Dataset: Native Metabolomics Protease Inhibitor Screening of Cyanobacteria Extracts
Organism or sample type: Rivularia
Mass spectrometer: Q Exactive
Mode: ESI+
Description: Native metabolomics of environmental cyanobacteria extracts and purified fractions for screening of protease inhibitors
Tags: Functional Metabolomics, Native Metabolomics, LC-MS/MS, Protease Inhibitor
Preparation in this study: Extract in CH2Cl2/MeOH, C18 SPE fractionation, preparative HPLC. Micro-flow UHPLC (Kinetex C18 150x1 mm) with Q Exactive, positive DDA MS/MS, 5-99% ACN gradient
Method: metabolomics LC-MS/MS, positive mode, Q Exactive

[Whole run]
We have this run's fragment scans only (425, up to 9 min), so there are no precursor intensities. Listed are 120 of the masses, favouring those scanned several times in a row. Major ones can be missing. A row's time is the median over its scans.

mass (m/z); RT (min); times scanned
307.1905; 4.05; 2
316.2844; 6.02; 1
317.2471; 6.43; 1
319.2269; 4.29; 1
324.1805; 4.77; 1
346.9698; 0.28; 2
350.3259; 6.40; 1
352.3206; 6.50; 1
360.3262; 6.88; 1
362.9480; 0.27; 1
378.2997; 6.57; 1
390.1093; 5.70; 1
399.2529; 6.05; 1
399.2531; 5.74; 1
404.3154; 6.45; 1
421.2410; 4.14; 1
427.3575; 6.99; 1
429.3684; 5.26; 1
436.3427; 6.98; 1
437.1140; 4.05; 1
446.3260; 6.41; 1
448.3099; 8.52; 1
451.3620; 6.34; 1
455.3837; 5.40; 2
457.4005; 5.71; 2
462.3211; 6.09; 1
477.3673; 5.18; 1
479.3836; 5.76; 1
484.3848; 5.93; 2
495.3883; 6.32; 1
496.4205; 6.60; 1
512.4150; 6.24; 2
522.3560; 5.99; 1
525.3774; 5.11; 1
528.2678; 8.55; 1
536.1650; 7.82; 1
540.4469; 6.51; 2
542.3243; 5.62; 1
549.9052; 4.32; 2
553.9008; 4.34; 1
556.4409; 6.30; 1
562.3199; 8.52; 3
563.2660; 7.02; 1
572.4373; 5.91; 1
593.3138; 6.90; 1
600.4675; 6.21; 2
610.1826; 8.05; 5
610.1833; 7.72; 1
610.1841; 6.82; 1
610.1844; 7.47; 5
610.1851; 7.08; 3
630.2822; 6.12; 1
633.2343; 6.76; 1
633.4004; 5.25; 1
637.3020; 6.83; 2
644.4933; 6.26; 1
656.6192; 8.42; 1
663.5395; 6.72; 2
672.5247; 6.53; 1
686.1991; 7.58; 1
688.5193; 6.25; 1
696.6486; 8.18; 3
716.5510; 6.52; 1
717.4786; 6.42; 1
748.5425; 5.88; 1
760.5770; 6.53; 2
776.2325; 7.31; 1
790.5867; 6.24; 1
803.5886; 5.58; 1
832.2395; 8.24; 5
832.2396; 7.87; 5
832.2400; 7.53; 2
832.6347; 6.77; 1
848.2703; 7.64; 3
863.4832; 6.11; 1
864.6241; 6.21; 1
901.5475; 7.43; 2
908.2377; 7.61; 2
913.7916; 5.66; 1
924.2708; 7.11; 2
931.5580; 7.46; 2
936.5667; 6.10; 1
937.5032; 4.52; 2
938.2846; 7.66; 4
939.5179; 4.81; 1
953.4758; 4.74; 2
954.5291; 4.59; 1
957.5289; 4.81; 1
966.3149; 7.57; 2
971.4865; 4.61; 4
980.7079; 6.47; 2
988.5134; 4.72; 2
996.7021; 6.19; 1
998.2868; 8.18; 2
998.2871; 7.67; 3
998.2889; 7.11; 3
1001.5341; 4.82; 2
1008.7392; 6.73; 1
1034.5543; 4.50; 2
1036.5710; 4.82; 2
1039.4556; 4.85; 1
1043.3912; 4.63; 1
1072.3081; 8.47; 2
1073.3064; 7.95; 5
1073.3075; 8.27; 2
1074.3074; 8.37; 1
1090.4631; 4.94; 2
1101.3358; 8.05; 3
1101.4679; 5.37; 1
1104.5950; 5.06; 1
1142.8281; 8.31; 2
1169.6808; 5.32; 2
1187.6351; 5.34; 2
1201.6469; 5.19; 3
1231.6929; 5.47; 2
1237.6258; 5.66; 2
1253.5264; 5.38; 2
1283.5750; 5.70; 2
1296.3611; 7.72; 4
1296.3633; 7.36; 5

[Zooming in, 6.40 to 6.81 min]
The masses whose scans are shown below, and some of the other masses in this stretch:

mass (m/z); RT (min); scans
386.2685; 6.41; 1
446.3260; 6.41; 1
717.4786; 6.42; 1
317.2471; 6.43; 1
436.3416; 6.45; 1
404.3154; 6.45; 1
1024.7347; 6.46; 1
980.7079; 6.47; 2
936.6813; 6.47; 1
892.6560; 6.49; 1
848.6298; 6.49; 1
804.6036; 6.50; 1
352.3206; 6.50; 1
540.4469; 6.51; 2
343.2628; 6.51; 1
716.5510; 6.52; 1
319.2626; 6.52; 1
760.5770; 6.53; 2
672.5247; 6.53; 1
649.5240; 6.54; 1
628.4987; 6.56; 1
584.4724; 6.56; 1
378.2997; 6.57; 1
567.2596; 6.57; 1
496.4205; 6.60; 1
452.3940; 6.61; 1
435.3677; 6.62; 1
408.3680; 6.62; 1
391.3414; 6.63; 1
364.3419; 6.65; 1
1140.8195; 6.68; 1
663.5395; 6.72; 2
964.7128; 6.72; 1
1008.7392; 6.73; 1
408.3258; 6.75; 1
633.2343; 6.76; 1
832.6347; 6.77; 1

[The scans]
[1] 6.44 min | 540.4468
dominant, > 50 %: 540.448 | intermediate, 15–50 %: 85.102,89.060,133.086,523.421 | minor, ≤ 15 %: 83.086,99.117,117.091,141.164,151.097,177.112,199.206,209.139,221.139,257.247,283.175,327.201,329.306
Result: Likely formula C28H58O8 ([M+NH4]+, ion C28H62NO8+). Likely class: Organooxygen compounds.
Peak assignments: 540.448 = C28H62NO8+ precursor | 523.421 = C28H59O8+ loss of NH3 | 327.201 = C14H31O8+ | 283.175 = C12H27O7+ | 257.247 = C16H33O2+ | 209.139 = C9H21O5+ | 199.206 = C13H27O+ | 151.097 = C6H15O4+ | 141.164 = C10H21+ | 117.091 = C6H13O2+ | 99.117 = C7H15+ | 85.102 = C6H13+ | 83.086 = C6H11+
Structure candidates for C28H58O8 [M+NH4]+, most likely first: 0.52 CCCCCCCCCCCCCCOCCOCCOCCOCCOCCOCCOCCO | 0.48 none of these

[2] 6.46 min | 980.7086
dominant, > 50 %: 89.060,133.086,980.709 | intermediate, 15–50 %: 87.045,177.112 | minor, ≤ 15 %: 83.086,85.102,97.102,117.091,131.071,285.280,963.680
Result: Tentatively CCCCCCCCCCCCCCOCCOCCOCCOCCOCCOCCOCCOCCOCCOCCOCCOCCOCCOCCOCCOCCOCCO or a related isomer (C48H98O18, [M+NH4]+).
Peak assignments: 980.709 = C48H102NO18+ precursor | 285.280 = C18H37O2+ | 177.112 = C8H17O4+ | 133.086 = C6H13O3+ | 131.071 = C6H11O3+ | 117.091 = C6H13O2+ | 97.102 = C7H13+ | 89.060 = C4H9O2+ | 87.045 = C4H7O2+ | 85.102 = C6H13+ | 83.086 = C6H11+
Structure candidates for C48H98O18 [M+NH4]+, most likely first: 0.30 CCCCCCCCCCCCCCOCCOCCOCCOCCOCCOCCOCCOCCOCCOCCOCCOCCOCCOCCOCCOCCOCCO | 0.70 none of these

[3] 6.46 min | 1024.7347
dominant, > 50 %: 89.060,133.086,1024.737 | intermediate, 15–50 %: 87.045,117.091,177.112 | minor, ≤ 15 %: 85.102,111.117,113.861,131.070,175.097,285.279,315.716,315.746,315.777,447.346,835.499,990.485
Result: Tentatively CCCCCCCCCCCCCCOCCOCCOCCOCCOCCOCCOCCOCCOCCOCCOCCOCCOCCOCCOCCOCCOCCOCCO or a related isomer (C50H102O19, [M+NH4]+).
Peak assignments: 1024.737 = C50H106NO19+ precursor | 447.346 = C28H47O4+ | 285.279 = C18H37O2+ | 177.112 = C8H17O4+ | 175.097 = C8H15O4+ | 133.086 = C6H13O3+ | 131.070 = C6H11O3+ | 117.091 = C6H13O2+ | 111.117 = C8H15+ | 89.060 = C4H9O2+ | 87.045 = C4H7O2+ | 85.102 = C6H13+
Structure candidates for C50H102O19 [M+NH4]+, most likely first: 0.33 CCCCCCCCCCCCCCOCCOCCOCCOCCOCCOCCOCCOCCOCCOCCOCCOCCOCCOCCOCCOCCOCCOCCO | 0.67 none of these

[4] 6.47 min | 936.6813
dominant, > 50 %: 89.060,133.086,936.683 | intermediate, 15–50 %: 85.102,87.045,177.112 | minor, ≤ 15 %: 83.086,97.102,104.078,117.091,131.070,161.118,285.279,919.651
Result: Tentatively CCCCCCCCCCCCCCOCCOCCOCCOCCOCCOCCOCCOCCOCCOCCOCCOCCOCCOCCOCCOCCO or a related isomer (C46H94O17, [M+NH4]+). Likely class: Organooxygen compounds.
Peak assignments: 936.683 = C46H98NO17+ precursor | 285.279 = C18H37O2+ | 177.112 = C8H17O4+ | 161.118 = C8H17O3+ | 133.086 = C6H13O3+ | 131.070 = C6H11O3+ | 117.091 = C6H13O2+ | 97.102 = C7H13+ | 89.060 = C4H9O2+ | 87.045 = C4H7O2+ | 85.102 = C6H13+ | 83.086 = C6H11+
Structure candidates for C46H94O17 [M+NH4]+, most likely first: 0.41 CCCCCCCCCCCCCCOCCOCCOCCOCCOCCOCCOCCOCCOCCOCCOCCOCCOCCOCCOCCOCCO | 0.59 none of these

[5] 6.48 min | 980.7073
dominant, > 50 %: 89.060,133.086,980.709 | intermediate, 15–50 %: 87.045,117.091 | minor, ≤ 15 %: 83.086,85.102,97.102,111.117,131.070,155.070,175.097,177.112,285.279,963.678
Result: Tentatively CCCCCCCCCCCCCCOCCOCCOCCOCCOCCOCCOCCOCCOCCOCCOCCOCCOCCOCCOCCOCCOCCO or a related isomer (C48H98O18, [M+NH4]+).
Peak assignments: 980.709 = C48H102NO18+ precursor | 285.279 = C18H37O2+ | 177.112 = C8H17O4+ | 175.097 = C8H15O4+ | 155.070 = C8H11O3+ | 133.086 = C6H13O3+ | 131.070 = C6H11O3+ | 117.091 = C6H13O2+ | 111.117 = C8H15+ | 97.102 = C7H13+ | 89.060 = C4H9O2+ | 87.045 = C4H7O2+ | 85.102 = C6H13+ | 83.086 = C6H11+
Structure candidates for C48H98O18 [M+NH4]+, most likely first: 0.30 CCCCCCCCCCCCCCOCCOCCOCCOCCOCCOCCOCCOCCOCCOCCOCCOCCOCCOCCOCCOCCOCCO | 0.70 none of these

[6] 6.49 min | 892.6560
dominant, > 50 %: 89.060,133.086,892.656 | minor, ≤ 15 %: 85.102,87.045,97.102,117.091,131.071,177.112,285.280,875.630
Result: Tentatively CCCCCCCCCCCCCCOCCOCCOCCOCCOCCOCCOCCOCCOCCOCCOCCOCCOCCOCCOCCO or a related isomer (C44H90O16, [M+NH4]+).
Peak assignments: 892.656 = C44H94NO16+ precursor | 875.630 = C44H91O16+ loss of NH3 | 285.280 = C18H37O2+ | 177.112 = C8H17O4+ | 133.086 = C6H13O3+ | 131.071 = C6H11O3+ | 117.091 = C6H13O2+ | 97.102 = C7H13+ | 89.060 = C4H9O2+ | 87.045 = C4H7O2+ | 85.102 = C6H13+
Structure candidates for C44H90O16 [M+NH4]+, most likely first: 0.33 CCCCCCCCCCCCCCOCCOCCOCCOCCOCCOCCOCCOCCOCCOCCOCCOCCOCCOCCOCCO | 0.67 none of these

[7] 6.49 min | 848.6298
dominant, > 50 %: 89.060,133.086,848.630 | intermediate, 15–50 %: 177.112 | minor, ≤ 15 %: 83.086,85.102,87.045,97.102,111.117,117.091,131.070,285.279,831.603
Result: Likely formula C42H86O15 ([M+NH4]+, ion C42H90NO15+). Likely class: Organooxygen compounds.
Peak assignments: 848.630 = C42H90NO15+ precursor | 831.603 = C42H87O15+ loss of NH3 | 285.279 = C18H37O2+ | 177.112 = C8H17O4+ | 133.086 = C6H13O3+ | 131.070 = C6H11O3+ | 117.091 = C6H13O2+ | 111.117 = C8H15+ | 97.102 = C7H13+ | 89.060 = C4H9O2+ | 87.045 = C4H7O2+ | 85.102 = C6H13+ | 83.086 = C6H11+
Structure candidates for C42H86O15 [M+NH4]+, most likely first: 0.47 CCCCCCCCCCCCCCOCCOCCOCCOCCOCCOCCOCCOCCOCCOCCOCCOCCOCCOCCO | 0.53 none of these

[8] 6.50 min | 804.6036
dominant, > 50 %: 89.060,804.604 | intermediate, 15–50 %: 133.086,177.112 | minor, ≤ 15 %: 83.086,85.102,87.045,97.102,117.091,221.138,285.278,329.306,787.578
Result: Likely formula C40H82O14 ([M+NH4]+, ion C40H86NO14+). Likely class: Organooxygen compounds.
Peak assignments: 804.604 = C40H86NO14+ precursor | 787.578 = C40H83O14+ loss of NH3 | 329.306 = C20H41O3+ | 285.278 = C18H37O2+ | 221.138 = C10H21O5+ | 177.112 = C8H17O4+ | 133.086 = C6H13O3+ | 117.091 = C6H13O2+ | 97.102 = C7H13+ | 89.060 = C4H9O2+ | 87.045 = C4H7O2+ | 85.102 = C6H13+ | 83.086 = C6H11+
Structure candidates for C40H82O14 [M+NH4]+, most likely first: 0.49 CCCCCCCCCCCCCCOCCOCCOCCOCCOCCOCCOCCOCCOCCOCCOCCOCCOCCO | 0.51 none of these

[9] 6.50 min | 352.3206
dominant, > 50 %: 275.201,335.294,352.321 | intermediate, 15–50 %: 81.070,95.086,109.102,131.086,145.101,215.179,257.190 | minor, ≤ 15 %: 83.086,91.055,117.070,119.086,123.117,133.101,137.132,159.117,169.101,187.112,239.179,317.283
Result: Ion formula probably C22H42NO2+.
Peak assignments: 352.321 = C22H42NO2+ precursor | 335.294 = C22H39O2+ loss of NH3 | 159.117 = C12H15+ | 145.101 = C11H13+ | 137.132 = C10H17+ | 133.101 = C10H13+ | 131.086 = C10H11+ | 123.117 = C9H15+ | 119.086 = C9H11+ | 117.070 = C9H9+ | 109.102 = C8H13+ | 95.086 = C7H11+ | 91.055 = C7H7+ | 83.086 = C6H11+ | 81.070 = C6H9+

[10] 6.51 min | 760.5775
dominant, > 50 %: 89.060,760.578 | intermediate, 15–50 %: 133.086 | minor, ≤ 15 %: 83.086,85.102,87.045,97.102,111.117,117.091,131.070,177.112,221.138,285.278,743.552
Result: Likely formula C38H78O13 ([M+NH4]+, ion C38H82NO13+). Likely class: Organooxygen compounds.
Peak assignments: 760.578 = C38H82NO13+ precursor | 743.552 = C38H79O13+ loss of NH3 | 285.278 = C18H37O2+ | 221.138 = C10H21O5+ | 177.112 = C8H17O4+ | 133.086 = C6H13O3+ | 131.070 = C6H11O3+ | 117.091 = C6H13O2+ | 111.117 = C8H15+ | 97.102 = C7H13+ | 89.060 = C4H9O2+ | 87.045 = C4H7O2+ | 85.102 = C6H13+ | 83.086 = C6H11+

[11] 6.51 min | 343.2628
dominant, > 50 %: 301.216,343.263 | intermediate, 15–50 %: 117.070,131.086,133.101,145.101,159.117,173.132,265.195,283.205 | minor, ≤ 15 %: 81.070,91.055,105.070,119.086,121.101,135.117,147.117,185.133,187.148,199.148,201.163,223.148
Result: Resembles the [M+H-H2O]+ spectrum of FA 20:5;O (m/z 301.2162); the precursor differs by +C3H6. That gives C23H35O2+. Most simply C3H6 more (longer chain), position undetermined. The scaffold is a hypothesis.
Peak assignments: 343.263 = C23H35O2+ precursor | 301.216 = C20H29O2+ loss of C3H6 | 283.205 = C20H27O+ loss of C3H8O | 265.195 = C20H25+ | 201.163 = C15H21+ loss of C8H14O2 | 199.148 = C15H19+ loss of C8H16O2 | 187.148 = C14H19+ loss of C9H16O2 | 185.133 = C14H17+ loss of C9H18O2 | 173.132 = C13H17+ loss of C10H18O2 | 159.117 = C12H15+ loss of C11H20O2 | 147.117 = C11H15+ loss of C12H20O2 | 145.101 = C11H13+ loss of C12H22O2 | 135.117 = C10H15+ | 133.101 = C10H13+ | 131.086 = C10H11+ | 121.101 = C9H13+ | 119.086 = C9H11+ | 117.070 = C9H9+ | 105.070 = C8H9+ | 91.055 = C7H7+ | 81.070 = C6H9+

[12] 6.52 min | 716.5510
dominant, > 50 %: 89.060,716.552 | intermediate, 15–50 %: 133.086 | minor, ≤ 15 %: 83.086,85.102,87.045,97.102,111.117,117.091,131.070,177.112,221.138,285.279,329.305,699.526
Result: Likely formula C36H74O12 ([M+NH4]+, ion C36H78NO12+). Likely class: Organooxygen compounds.
Peak assignments: 716.552 = C36H78NO12+ precursor | 699.526 = C36H75O12+ loss of NH3 | 329.305 = C20H41O3+ | 285.279 = C18H37O2+ | 221.138 = C10H21O5+ | 177.112 = C8H17O4+ | 133.086 = C6H13O3+ | 131.070 = C6H11O3+ | 117.091 = C6H13O2+ | 111.117 = C8H15+ | 97.102 = C7H13+ | 89.060 = C4H9O2+ | 87.045 = C4H7O2+ | 85.102 = C6H13+ | 83.086 = C6H11+
Structure candidates for C36H74O12 [M+NH4]+, most likely first: 0.46 CCCCCCCCCCCCCCOCCOCCOCCOCCOCCOCCOCCOCCOCCOCCOCCO | 0.54 none of these

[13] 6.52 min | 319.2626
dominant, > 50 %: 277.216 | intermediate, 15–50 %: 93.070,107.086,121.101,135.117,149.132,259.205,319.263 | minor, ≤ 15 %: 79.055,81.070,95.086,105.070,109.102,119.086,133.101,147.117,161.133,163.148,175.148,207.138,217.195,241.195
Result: The ion is C21H35O2+.
Peak assignments: 319.263 = C21H35O2+ precursor | 277.216 = C18H29O2+ loss of C3H6 | 259.205 = C18H27O+ loss of C3H8O | 241.195 = C18H25+ | 217.195 = C16H25+ loss of C5H10O2 | 207.138 = C13H19O2+ loss of C8H16 | 175.148 = C13H19+ loss of C8H16O2 | 163.148 = C12H19+ loss of C9H16O2 | 161.133 = C12H17+ loss of C9H18O2 | 149.132 = C11H17+ loss of C10H18O2 | 147.117 = C11H15+ loss of C10H20O2 | 135.117 = C10H15+ loss of C11H20O2 | 133.101 = C10H13+ loss of C11H22O2 | 121.101 = C9H13+ loss of C12H22O2 | 119.086 = C9H11+ | 109.102 = C8H13+ | 107.086 = C8H11+ | 105.070 = C8H9+ | 95.086 = C7H11+ | 93.070 = C7H9+ | 81.070 = C6H9+ | 79.055 = C6H7+

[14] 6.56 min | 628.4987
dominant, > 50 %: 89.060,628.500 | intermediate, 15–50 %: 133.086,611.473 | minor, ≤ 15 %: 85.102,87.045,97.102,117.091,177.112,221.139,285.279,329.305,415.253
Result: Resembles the [M+NH4]+ spectrum of Polidocanol (CCCCCCCCCCCCOCCOCCOCCOCCOCCOCCOCCOCCOCCO, m/z 600.4681); the precursor differs by +C2H4. Likely C32H66O10, observed as [M+NH4]+. Reads as C2H4 more (chain two carbons longer, or two methyls). The link is tentative.
Peak assignments: 628.500 = C32H70NO10+ precursor | 611.473 = C32H67O10+ loss of NH3 | 415.253 = C18H39O10+ | 329.305 = C20H41O3+ | 285.279 = C18H37O2+ | 221.139 = C10H21O5+ | 177.112 = C8H17O4+ | 133.086 = C6H13O3+ | 117.091 = C6H13O2+ | 97.102 = C7H13+ | 89.060 = C4H9O2+ | 87.045 = C4H7O2+ | 85.102 = C6H13+

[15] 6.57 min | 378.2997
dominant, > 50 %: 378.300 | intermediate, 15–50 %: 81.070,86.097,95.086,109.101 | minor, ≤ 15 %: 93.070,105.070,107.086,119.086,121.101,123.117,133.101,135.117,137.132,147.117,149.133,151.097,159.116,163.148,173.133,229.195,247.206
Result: The ion is C23H40NO3+. Likely class: Prenol lipids.
Peak assignments: 378.300 = C23H40NO3+ precursor | 247.206 = C17H27O+ loss of C6H13NO2 | 229.195 = C17H25+ loss of C6H15NO3 | 173.133 = C13H17+ | 163.148 = C12H19+ | 159.116 = C12H15+ | 149.133 = C11H17+ | 147.117 = C11H15+ | 137.132 = C10H17+ | 135.117 = C10H15+ | 133.101 = C10H13+ | 123.117 = C9H15+ | 121.101 = C9H13+ | 119.086 = C9H11+ | 109.101 = C8H13+ | 107.086 = C8H11+ | 105.070 = C8H9+ | 95.086 = C7H11+ | 93.070 = C7H9+ | 86.097 = C5H12N+ | 81.070 = C6H9+

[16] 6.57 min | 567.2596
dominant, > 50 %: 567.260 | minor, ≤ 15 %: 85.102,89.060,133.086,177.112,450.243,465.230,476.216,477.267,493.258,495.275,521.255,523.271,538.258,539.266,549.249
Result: Likely formula C33H34N4O5 ([M+H]+, ion C33H35N4O5+). Likely class: Tetrapyrroles and derivatives.
Peak assignments: 567.260 = C33H35N4O5+ precursor | 549.249 = C33H33N4O4+ loss of H2O | 539.266 = C32H35N4O4+ loss of CO | 538.258 = C32H34N4O4+• | 523.271 = C32H35N4O3+ loss of CO2 | 521.255 = C32H33N4O3+ loss of CH2O2 | 495.275 = C31H35N4O2+ loss of C2O3 | 477.267 = C31H33N4O+ loss of C2H2O4 | 465.230 = C29H29N4O2+ loss of C4H6O3 | 450.243 = C31H32NO2+ loss of C2H3N3O3 | 85.102 = C6H13+
Structure candidates for C33H34N4O5 [M+H]+, most likely first: 0.08 C=Cc1c2[nH]c(c1C)C=C1NC(=C3c4[nH]c(c(C)c4C(=O)C3C(=O)O)C=c3[nH]c(c(C)c3C)=C2)C(CCC(=O)O)C1C | 0.04 C=CC1=c2cc(C)c([nH]2)=Cc2[nH]c(c(CCC(=O)O)c2C)C=c2[nH]c(c(C)c2CCC(=O)O)=C(C=O)c2cc(C)c1[nH]2 | 0.88 none of these

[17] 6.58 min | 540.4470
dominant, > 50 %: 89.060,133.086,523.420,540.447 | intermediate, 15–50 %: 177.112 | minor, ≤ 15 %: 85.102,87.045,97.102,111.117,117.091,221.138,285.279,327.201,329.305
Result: Tentatively CCCCCCCCCCCCCCOCCOCCOCCOCCOCCOCCOCCO or a related isomer (C28H58O8, [M+NH4]+). Likely class: Organooxygen compounds.
Peak assignments: 540.447 = C28H62NO8+ precursor | 523.420 = C28H59O8+ loss of NH3 | 327.201 = C14H31O8+ | 285.279 = C18H37O2+ | 117.091 = C6H13O2+ | 111.117 = C8H15+ | 97.102 = C7H13+ | 87.045 = C4H7O2+ | 85.102 = C6H13+

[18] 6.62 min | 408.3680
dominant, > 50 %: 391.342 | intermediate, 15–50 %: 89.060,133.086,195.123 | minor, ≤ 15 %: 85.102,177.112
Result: Tentatively 2-[2-[2-(2-tetradecoxyethoxy)ethoxy]ethoxy]ethanol, CCCCCCCCCCCCCCOCCOCCOCCOCCO or a related isomer (C22H46O5, [M+NH4]+). Likely class: Organooxygen compounds.
Peak assignments: 391.342 = C22H47O5+ loss of NH3 | 195.123 = C8H19O5+ | 85.102 = C6H13+

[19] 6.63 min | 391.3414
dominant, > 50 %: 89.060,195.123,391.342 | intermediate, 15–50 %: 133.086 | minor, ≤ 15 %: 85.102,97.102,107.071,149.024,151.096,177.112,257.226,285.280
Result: Elutes with scan 18, and together they fit one molecule, C22H46O5, as [M+NH4]+ there and [M+H]+ here. That would make the ion C22H47O5+.
Peak assignments: 391.342 = C22H47O5+ precursor | 285.280 = C18H37O2+ loss of C4H10O3 | 195.123 = C8H19O5+ loss of C14H28 | 151.096 = C6H15O4+ | 107.071 = C4H11O3+ | 97.102 = C7H13+ | 85.102 = C6H13+

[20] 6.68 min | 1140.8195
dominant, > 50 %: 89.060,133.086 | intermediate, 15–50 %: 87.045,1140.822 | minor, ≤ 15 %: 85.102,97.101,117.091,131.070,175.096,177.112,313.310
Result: Tentatively Polyethylene glycol cetyl ether, CCCCCCCCCCCCCCCCOCCOCCOCCOCCOCCOCCOCCOCCOCCOCCOCCOCCOCCOCCOCCOCCOCCOCCOCCOCCO or a related isomer (C56H114O21, [M+NH4]+).
Peak assignments: 1140.822 = C56H118NO21+ precursor | 313.310 = C20H41O2+ | 177.112 = C8H17O4+ | 133.086 = C6H13O3+ | 131.070 = C6H11O3+ | 117.091 = C6H13O2+ | 97.101 = C7H13+ | 89.060 = C4H9O2+ | 87.045 = C4H7O2+ | 85.102 = C6H13+
Structure candidates for C56H114O21 [M+NH4]+, most likely first: 0.37 Polyethylene glycol cetyl ether, CCCCCCCCCCCCCCCCOCCOCCOCCOCCOCCOCCOCCOCCOCCOCCOCCOCCOCCOCCOCCOCCOCCOCCOCCOCCO | 0.63 none of these

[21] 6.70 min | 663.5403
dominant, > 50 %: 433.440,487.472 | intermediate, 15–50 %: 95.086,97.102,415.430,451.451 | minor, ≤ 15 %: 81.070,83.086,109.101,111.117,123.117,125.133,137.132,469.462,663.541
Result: Likely formula C37H74O9 ([M+H]+, ion C37H75O9+).
Peak assignments: 663.541 = C37H75O9+ precursor | 487.472 = C30H63O4+ loss of C7H12O5 | 469.462 = C30H61O3+ loss of C7H14O6 | 451.451 = C30H59O2+ | 137.132 = C10H17+ | 125.133 = C9H17+ | 123.117 = C9H15+ | 111.117 = C8H15+ | 109.101 = C8H13+ | 97.102 = C7H13+ | 95.086 = C7H11+ | 83.086 = C6H11+ | 81.070 = C6H9+

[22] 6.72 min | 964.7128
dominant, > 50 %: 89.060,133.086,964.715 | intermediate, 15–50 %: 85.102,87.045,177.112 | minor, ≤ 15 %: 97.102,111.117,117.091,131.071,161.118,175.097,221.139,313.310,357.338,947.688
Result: Likely formula C48H98O17 ([M+NH4]+, ion C48H102NO17+).
Peak assignments: 964.715 = C48H102NO17+ precursor | 947.688 = C48H99O17+ loss of NH3 | 357.338 = C22H45O3+ | 313.310 = C20H41O2+ | 221.139 = C10H21O5+ | 177.112 = C8H17O4+ | 175.097 = C8H15O4+ | 161.118 = C8H17O3+ | 133.086 = C6H13O3+ | 131.071 = C6H11O3+ | 117.091 = C6H13O2+ | 111.117 = C8H15+ | 97.102 = C7H13+ | 89.060 = C4H9O2+ | 87.045 = C4H7O2+ | 85.102 = C6H13+

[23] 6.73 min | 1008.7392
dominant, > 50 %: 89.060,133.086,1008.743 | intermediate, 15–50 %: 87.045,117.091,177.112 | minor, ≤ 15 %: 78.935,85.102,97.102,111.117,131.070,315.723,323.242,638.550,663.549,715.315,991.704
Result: Tentatively CCCCCCCCCCCCCCCCOCCOCCOCCOCCOCCOCCOCCOCCOCCOCCOCCOCCOCCOCCOCCOCCOCCO or a related isomer (C50H102O18, [M+NH4]+).
Peak assignments: 1008.743 = C50H106NO18+ precursor | 323.242 = C16H35O6+ | 177.112 = C8H17O4+ | 133.086 = C6H13O3+ | 131.070 = C6H11O3+ | 117.091 = C6H13O2+ | 111.117 = C8H15+ | 97.102 = C7H13+ | 89.060 = C4H9O2+ | 87.045 = C4H7O2+ | 85.102 = C6H13+

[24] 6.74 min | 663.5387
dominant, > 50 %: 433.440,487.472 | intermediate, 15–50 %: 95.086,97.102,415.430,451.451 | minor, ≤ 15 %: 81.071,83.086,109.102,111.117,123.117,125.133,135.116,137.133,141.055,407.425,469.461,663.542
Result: Likely formula C37H74O9 ([M+H]+, ion C37H75O9+).
Peak assignments: 663.542 = C37H75O9+ precursor | 487.472 = C30H63O4+ loss of C7H12O5 | 469.461 = C30H61O3+ loss of C7H14O6 | 451.451 = C30H59O2+ | 407.425 = C28H55O+ | 141.055 = C7H9O3+ | 137.133 = C10H17+ | 125.133 = C9H17+ | 123.117 = C9H15+ | 111.117 = C8H15+ | 109.102 = C8H13+ | 97.102 = C7H13+ | 95.086 = C7H11+ | 83.086 = C6H11+ | 81.071 = C6H9+

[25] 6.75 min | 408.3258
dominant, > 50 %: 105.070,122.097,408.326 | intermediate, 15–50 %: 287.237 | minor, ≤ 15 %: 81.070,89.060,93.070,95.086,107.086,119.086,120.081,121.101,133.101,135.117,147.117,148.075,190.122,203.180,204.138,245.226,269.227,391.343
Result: Likely formula C28H41NO ([M+H]+, ion C28H42NO+). Likely class: Fatty Acyls.
Peak assignments: 408.326 = C28H42NO+ precursor | 287.237 = C20H31O+ loss of C8H11N | 269.227 = C20H29+ loss of C8H13NO | 245.226 = C18H29+ loss of C10H13NO | 204.138 = C13H18NO+ | 203.180 = C15H23+ | 190.122 = C12H16NO+ | 147.117 = C11H15+ | 135.117 = C10H15+ | 133.101 = C10H13+ | 122.097 = C8H12N+ | 121.101 = C9H13+ | 120.081 = C8H10N+ | 119.086 = C9H11+ | 107.086 = C8H11+ | 105.070 = C8H9+ | 95.086 = C7H11+ | 93.070 = C7H9+ | 81.070 = C6H9+

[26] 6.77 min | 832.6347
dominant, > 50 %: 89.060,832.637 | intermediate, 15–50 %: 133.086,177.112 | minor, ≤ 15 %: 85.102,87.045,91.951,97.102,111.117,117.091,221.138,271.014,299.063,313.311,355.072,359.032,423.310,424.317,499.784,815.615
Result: Likely formula C42H86O14 ([M+NH4]+, ion C42H90NO14+). Likely class: Organooxygen compounds.
Peak assignments: 832.637 = C42H90NO14+ precursor | 815.615 = C42H87O14+ loss of NH3 | 423.310 = C25H43O5+ | 313.311 = C20H41O2+ | 299.063 = C9H15O11+ | 221.138 = C10H21O5+ | 177.112 = C8H17O4+ | 133.086 = C6H13O3+ | 117.091 = C6H13O2+ | 111.117 = C8H15+ | 97.102 = C7H13+ | 89.060 = C4H9O2+ | 87.045 = C4H7O2+ | 85.102 = C6H13+

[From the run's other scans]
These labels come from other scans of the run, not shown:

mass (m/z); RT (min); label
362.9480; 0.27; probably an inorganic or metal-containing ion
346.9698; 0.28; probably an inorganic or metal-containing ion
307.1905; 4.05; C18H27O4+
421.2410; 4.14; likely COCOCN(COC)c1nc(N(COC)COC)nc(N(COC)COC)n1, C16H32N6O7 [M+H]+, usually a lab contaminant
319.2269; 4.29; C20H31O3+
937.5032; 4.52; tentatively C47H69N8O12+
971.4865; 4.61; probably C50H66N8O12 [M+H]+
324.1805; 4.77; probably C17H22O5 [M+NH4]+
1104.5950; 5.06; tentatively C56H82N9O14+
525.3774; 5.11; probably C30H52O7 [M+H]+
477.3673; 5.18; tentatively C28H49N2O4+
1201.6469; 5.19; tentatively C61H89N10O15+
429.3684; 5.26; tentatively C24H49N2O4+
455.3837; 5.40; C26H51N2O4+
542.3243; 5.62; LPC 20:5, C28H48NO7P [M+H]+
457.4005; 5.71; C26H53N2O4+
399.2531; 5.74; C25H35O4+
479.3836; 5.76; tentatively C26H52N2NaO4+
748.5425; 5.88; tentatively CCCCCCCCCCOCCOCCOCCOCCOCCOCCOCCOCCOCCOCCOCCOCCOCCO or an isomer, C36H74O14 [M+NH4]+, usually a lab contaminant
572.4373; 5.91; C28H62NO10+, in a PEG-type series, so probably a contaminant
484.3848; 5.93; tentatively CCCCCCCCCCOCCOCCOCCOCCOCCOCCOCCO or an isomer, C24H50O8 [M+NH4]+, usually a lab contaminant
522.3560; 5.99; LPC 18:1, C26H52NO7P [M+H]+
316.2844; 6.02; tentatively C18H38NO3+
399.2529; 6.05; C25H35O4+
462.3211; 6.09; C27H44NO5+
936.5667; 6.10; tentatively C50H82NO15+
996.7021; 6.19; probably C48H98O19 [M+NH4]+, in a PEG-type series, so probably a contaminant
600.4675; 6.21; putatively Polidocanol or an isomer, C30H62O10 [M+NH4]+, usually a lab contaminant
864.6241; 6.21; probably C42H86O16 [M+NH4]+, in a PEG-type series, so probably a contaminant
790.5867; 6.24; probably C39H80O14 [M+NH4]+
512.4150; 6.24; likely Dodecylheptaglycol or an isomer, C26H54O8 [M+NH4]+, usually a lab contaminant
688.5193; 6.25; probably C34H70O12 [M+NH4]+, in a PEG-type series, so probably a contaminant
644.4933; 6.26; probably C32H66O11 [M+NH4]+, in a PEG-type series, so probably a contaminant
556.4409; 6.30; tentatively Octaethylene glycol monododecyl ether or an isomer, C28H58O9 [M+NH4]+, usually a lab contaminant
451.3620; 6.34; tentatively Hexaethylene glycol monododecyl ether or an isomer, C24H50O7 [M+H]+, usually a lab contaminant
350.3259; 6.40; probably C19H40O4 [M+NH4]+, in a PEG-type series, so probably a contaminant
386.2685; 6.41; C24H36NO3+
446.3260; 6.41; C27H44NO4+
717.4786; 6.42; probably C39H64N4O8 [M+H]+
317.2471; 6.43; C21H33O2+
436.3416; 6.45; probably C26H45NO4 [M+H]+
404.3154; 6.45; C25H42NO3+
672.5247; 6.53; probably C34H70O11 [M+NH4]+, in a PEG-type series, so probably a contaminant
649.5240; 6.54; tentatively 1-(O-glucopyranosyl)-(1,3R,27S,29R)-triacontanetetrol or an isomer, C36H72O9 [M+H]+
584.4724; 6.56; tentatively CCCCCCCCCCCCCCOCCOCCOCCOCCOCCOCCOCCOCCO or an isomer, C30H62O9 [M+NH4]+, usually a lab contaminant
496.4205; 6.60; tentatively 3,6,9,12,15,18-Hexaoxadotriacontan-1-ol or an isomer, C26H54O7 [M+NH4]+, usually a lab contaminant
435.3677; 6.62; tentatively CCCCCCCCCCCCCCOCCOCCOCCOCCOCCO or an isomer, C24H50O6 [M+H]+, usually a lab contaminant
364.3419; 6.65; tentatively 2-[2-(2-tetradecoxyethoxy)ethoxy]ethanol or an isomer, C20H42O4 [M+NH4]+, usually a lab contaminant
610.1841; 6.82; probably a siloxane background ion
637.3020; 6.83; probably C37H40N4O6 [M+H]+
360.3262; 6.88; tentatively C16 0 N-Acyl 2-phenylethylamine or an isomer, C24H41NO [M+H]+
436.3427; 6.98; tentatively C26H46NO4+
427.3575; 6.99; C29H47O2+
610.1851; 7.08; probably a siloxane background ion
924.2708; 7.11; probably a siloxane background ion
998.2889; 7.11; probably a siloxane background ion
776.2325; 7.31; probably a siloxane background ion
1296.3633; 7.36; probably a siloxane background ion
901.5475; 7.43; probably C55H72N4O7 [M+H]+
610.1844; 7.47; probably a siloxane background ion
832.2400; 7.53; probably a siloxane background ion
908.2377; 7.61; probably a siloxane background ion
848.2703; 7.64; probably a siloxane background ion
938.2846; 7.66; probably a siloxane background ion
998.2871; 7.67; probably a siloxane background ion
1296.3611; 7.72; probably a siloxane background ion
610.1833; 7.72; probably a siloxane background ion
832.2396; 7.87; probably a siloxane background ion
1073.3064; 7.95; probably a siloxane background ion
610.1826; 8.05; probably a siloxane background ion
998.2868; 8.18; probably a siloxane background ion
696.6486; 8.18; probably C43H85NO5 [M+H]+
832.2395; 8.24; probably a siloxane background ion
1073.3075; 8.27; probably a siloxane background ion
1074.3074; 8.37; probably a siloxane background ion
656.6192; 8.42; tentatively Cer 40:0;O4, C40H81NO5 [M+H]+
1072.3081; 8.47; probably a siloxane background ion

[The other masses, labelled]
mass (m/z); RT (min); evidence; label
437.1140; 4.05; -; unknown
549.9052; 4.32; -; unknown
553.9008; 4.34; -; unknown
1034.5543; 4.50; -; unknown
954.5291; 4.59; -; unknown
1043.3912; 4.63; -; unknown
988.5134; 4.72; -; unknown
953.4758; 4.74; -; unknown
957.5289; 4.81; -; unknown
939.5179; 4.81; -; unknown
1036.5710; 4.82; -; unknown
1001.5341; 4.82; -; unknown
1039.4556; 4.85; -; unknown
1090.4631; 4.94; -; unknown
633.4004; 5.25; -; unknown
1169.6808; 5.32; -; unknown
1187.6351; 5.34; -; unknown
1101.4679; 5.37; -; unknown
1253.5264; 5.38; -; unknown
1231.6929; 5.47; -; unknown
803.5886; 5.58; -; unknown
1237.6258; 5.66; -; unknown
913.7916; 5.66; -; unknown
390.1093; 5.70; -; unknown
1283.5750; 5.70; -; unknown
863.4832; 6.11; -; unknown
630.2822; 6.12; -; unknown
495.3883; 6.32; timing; probably [M+H]+ of the molecule that gives 512.4150 (likely Dodecylheptaglycol or an isomer), usually a lab contaminant
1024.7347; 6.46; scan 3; tentatively CCCCCCCCCCCCCCOCCOCCOCCOCCOCCOCCOCCOCCOCCOCCOCCOCCOCCOCCOCCOCCOCCOCCO or an isomer, C50H102O19 [M+NH4]+, usually a lab contaminant
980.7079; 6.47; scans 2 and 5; tentatively CCCCCCCCCCCCCCOCCOCCOCCOCCOCCOCCOCCOCCOCCOCCOCCOCCOCCOCCOCCOCCOCCO or an isomer, C48H98O18 [M+NH4]+, usually a lab contaminant
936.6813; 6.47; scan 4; tentatively CCCCCCCCCCCCCCOCCOCCOCCOCCOCCOCCOCCOCCOCCOCCOCCOCCOCCOCCOCCOCCO or an isomer, C46H94O17 [M+NH4]+, usually a lab contaminant
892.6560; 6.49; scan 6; tentatively CCCCCCCCCCCCCCOCCOCCOCCOCCOCCOCCOCCOCCOCCOCCOCCOCCOCCOCCOCCO or an isomer, C44H90O16 [M+NH4]+, usually a lab contaminant
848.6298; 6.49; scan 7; probably C42H86O15 [M+NH4]+, in a PEG-type series, so probably a contaminant
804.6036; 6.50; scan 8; probably C40H82O14 [M+NH4]+, in a PEG-type series, so probably a contaminant
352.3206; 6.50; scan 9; tentatively C22H42NO2+
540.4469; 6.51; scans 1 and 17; tentatively CCCCCCCCCCCCCCOCCOCCOCCOCCOCCOCCOCCO or an isomer, C28H58O8 [M+NH4]+, usually a lab contaminant
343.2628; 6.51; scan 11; C23H35O2+
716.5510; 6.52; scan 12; probably C36H74O12 [M+NH4]+, in a PEG-type series, so probably a contaminant
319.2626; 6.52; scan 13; C21H35O2+
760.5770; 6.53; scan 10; probably C38H78O13 [M+NH4]+, in a PEG-type series, so probably a contaminant
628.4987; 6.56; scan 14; probably C32H66O10 [M+NH4]+, in a PEG-type series, so probably a contaminant
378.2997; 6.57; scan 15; C23H40NO3+
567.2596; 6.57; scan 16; probably C33H34N4O5 [M+H]+
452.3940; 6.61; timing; probably [M+NH4]+ of the molecule that gives 435.3677 (tentatively CCCCCCCCCCCCCCOCCOCCOCCOCCOCCO or an isomer), usually a lab contaminant
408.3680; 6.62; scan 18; tentatively 2-[2-[2-(2-tetradecoxyethoxy)ethoxy]ethoxy]ethanol or an isomer, C22H46O5 [M+NH4]+, usually a lab contaminant
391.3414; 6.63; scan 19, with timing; probably [M+H]+ of the molecule that gives 408.3680 (C22H46O5), usually a lab contaminant
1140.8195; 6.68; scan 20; tentatively Polyethylene glycol cetyl ether or an isomer, C56H114O21 [M+NH4]+, usually a lab contaminant
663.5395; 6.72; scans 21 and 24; probably C37H74O9 [M+H]+
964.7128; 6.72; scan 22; probably C48H98O17 [M+NH4]+
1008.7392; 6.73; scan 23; tentatively CCCCCCCCCCCCCCCCOCCOCCOCCOCCOCCOCCOCCOCCOCCOCCOCCOCCOCCOCCOCCOCCOCCO or an isomer, C50H102O18 [M+NH4]+, usually a lab contaminant
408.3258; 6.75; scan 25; probably C28H41NO [M+H]+
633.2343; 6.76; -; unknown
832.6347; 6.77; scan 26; probably C42H86O14 [M+NH4]+
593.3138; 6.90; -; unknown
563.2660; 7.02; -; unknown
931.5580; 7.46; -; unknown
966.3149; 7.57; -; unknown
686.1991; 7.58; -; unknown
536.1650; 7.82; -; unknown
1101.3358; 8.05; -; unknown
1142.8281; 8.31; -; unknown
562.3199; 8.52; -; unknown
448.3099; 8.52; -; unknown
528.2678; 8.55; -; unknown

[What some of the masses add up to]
- At 6.24 min, 2 masses probably come from one molecule, likely Dodecylheptaglycol or an isomer (C26H54O8), usually a lab contaminant: 512.4150 [M+NH4]+ and 495.3883 [M+H]+.
- At 6.62 min, 2 masses probably come from one molecule, tentatively CCCCCCCCCCCCCCOCCOCCOCCOCCOCCO or an isomer (C24H50O6), usually a lab contaminant: 435.3677 [M+H]+ and 452.3940 [M+NH4]+.
- At 6.62 min, 2 masses probably come from one molecule, tentatively 2-[2-[2-(2-tetradecoxyethoxy)ethoxy]ethoxy]ethanol or an isomer (C22H46O5), usually a lab contaminant: 408.3680 [M+NH4]+ and 391.3414 [M+H]+.